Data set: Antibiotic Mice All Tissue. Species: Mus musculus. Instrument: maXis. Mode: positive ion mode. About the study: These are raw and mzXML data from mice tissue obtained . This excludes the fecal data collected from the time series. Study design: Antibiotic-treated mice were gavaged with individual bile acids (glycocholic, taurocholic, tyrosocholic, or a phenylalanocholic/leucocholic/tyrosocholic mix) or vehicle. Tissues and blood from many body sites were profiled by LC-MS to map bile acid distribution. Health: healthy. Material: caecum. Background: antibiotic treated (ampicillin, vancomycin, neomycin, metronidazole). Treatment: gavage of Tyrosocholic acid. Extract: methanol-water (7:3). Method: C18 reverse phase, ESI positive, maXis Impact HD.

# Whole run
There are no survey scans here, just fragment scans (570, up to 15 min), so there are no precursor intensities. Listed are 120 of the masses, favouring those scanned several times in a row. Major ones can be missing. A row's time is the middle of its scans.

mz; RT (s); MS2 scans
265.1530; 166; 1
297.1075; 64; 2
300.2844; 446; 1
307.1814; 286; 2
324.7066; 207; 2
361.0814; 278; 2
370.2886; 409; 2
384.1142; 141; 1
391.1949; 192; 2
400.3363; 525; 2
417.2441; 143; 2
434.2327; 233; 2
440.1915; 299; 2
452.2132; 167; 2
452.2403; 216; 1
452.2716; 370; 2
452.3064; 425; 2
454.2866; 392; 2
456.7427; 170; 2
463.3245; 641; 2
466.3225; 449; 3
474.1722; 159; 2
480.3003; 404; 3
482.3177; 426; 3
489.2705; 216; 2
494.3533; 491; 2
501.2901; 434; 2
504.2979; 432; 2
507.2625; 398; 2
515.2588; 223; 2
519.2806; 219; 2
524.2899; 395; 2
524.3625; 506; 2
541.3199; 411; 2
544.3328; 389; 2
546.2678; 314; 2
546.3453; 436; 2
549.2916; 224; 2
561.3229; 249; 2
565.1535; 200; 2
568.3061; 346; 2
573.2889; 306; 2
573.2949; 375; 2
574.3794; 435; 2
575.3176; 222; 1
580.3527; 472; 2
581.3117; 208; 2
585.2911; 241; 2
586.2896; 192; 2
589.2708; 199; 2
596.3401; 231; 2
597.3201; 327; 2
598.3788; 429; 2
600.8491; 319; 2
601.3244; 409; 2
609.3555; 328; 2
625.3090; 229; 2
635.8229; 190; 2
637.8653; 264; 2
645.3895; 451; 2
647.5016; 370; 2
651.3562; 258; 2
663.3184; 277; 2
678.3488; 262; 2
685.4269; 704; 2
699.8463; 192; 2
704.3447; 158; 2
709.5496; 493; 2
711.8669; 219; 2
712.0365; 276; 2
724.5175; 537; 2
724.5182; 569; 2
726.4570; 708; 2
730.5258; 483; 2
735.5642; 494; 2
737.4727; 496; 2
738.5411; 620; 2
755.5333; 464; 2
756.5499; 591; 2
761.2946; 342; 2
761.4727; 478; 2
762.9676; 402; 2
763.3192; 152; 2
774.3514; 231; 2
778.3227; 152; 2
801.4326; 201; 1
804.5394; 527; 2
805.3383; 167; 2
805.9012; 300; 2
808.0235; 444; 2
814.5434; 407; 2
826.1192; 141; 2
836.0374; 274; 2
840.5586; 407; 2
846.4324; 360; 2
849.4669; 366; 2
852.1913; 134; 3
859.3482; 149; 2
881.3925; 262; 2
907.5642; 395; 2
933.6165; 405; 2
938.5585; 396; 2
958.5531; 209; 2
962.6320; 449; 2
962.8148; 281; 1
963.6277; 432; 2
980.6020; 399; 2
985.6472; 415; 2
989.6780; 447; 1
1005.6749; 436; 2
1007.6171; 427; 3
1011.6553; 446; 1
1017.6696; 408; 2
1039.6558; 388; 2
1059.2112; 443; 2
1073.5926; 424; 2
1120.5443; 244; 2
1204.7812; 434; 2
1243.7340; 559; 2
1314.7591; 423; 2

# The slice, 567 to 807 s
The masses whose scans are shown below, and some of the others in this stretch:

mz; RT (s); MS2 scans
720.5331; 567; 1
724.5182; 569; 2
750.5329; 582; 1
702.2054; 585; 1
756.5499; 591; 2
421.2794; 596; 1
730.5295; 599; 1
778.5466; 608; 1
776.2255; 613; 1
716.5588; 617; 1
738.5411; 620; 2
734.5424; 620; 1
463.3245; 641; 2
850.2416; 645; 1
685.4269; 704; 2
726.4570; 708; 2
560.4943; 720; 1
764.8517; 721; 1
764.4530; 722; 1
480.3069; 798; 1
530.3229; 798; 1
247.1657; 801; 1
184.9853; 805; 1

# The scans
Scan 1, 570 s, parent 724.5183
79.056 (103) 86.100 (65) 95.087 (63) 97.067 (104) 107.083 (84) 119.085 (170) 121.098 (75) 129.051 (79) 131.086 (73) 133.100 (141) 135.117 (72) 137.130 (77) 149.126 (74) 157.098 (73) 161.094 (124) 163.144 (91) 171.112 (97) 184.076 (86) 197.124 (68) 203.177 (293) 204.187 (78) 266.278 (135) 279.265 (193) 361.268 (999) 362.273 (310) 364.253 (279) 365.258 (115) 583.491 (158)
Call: Low-mass fragments fit 135.117 C10H15+, 133.100 C10H13+, 131.086 C10H11+, 119.085 C9H11+. Formula: undetermined. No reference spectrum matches.

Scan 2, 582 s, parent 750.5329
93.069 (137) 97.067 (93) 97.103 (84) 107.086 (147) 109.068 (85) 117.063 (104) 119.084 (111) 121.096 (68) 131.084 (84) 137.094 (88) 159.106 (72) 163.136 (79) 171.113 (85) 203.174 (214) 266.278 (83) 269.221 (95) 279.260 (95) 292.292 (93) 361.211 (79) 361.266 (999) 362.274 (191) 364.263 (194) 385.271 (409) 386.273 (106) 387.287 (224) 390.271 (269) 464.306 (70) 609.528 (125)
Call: Low-mass fragments fit 121.096 C4H13N2O2+, 107.086 C8H11+, 93.069 C7H9+. Formula: undetermined. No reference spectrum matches.

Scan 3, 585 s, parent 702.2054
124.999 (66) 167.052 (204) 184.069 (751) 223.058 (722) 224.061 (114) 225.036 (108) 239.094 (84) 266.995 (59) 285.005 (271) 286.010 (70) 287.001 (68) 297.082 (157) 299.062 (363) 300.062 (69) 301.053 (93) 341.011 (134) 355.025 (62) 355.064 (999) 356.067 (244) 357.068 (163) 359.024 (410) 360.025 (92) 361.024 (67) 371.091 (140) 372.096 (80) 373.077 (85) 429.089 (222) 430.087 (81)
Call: Reads as siloxane background ion.

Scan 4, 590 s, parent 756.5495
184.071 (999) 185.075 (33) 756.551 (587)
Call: The ion is C42H79NO8P+. This scan alone may not settle the call.

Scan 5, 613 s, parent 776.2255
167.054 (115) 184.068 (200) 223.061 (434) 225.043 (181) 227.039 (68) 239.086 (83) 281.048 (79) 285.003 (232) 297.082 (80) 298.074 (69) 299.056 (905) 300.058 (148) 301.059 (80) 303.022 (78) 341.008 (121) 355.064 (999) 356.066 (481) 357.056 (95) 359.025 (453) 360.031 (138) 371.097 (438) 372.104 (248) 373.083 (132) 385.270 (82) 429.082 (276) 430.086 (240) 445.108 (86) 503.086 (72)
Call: Reads as siloxane background ion.

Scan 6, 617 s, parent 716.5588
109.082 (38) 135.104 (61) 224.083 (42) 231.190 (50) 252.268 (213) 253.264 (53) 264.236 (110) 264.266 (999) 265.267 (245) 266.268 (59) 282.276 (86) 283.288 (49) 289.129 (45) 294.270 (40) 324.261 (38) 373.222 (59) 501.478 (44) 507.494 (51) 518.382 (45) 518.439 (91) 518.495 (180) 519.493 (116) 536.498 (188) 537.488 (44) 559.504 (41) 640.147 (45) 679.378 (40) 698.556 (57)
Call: A weak lead: HexCer 34:1;O3, C40H77NO9, [M+H]+. Some main peaks are unassigned, so the spectrum may be mixed.

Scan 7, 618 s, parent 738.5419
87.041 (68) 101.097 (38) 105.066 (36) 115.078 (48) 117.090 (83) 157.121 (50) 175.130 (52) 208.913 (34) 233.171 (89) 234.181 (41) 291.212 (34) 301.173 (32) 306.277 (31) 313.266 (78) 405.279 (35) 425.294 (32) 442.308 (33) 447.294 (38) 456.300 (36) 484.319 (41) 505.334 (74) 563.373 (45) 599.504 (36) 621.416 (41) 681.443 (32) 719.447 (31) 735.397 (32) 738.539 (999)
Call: Elutes with scan 6, and together they fit one molecule, C40H77NO9, as [M+H]+ there and [M+Na]+ here. Without that clue: Tentative composition C42H77NO7P+. This scan alone may not settle the call.
Assigned peaks: 101.097 C6H13O+; 117.090 C6H13O2+; 157.121 C9H17O2+; 291.212 C22H27+; 306.277 C20H36NO+; 405.279 C28H37O2+; 442.308 C24H45NO4P+; 456.300 C25H45O5P+•; 484.319 C26H47NO5P+; 505.334 C29H48NO4P+•; 563.373 C32H54NO5P+•; 599.504 C39H67O4+; 621.416 C35H60NO6P+•; 738.539 C42H77NO7P+ (precursor)

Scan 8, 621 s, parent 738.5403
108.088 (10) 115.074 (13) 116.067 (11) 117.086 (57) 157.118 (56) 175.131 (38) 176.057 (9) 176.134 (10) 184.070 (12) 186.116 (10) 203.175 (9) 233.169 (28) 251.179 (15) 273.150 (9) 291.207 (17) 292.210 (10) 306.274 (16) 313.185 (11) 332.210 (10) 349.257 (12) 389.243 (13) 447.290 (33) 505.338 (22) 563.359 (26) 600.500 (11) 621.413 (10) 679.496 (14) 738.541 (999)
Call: Elutes with scan 6, and together they fit one molecule, C40H77NO9, as [M+H]+ there and [M+Na]+ here. From this scan alone: Tentative composition C42H77NO7P+. This scan alone may not settle the call.

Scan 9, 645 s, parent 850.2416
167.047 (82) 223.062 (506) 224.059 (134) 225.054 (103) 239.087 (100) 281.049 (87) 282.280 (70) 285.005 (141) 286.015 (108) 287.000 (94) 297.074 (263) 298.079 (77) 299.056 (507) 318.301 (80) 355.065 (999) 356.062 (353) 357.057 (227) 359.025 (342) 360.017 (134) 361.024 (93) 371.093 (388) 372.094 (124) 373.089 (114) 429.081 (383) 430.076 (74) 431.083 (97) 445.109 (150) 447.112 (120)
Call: Reads as siloxane background ion. This scan alone may not settle the call.

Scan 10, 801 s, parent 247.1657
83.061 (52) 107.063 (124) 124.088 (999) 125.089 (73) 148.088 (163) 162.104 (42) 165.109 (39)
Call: The ion is C12H19N6+. This scan alone may not settle the call.

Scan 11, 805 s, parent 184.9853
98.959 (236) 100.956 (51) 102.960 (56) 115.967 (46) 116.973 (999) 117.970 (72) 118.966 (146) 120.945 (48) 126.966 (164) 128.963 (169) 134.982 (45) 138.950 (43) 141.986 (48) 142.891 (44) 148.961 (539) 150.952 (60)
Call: Reads as inorganic or metal-containing ion.

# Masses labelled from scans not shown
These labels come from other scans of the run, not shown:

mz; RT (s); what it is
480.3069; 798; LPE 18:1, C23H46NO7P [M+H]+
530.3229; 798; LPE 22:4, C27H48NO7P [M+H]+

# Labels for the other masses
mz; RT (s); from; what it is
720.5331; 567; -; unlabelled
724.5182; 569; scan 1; unlabelled
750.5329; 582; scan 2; unlabelled
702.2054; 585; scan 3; probably a siloxane background ion
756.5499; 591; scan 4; probably C42H79NO8P+
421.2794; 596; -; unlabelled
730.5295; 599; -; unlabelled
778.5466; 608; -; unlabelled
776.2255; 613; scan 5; probably a siloxane background ion
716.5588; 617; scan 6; tentatively HexCer 34:1;O3, C40H77NO9 [M+H]+ (the spectrum may be mixed)
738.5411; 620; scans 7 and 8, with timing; tentatively C42H77NO7P+, though it may just be [M+Na]+ of the molecule that gives 716.5588 (tentatively HexCer 34:1;O3)
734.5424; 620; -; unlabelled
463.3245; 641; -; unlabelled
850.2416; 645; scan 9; probably a siloxane background ion
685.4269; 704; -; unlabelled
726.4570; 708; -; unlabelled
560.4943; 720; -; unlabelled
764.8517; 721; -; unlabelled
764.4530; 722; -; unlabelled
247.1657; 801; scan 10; probably C12H19N6+
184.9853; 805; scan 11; probably an inorganic or metal-containing ion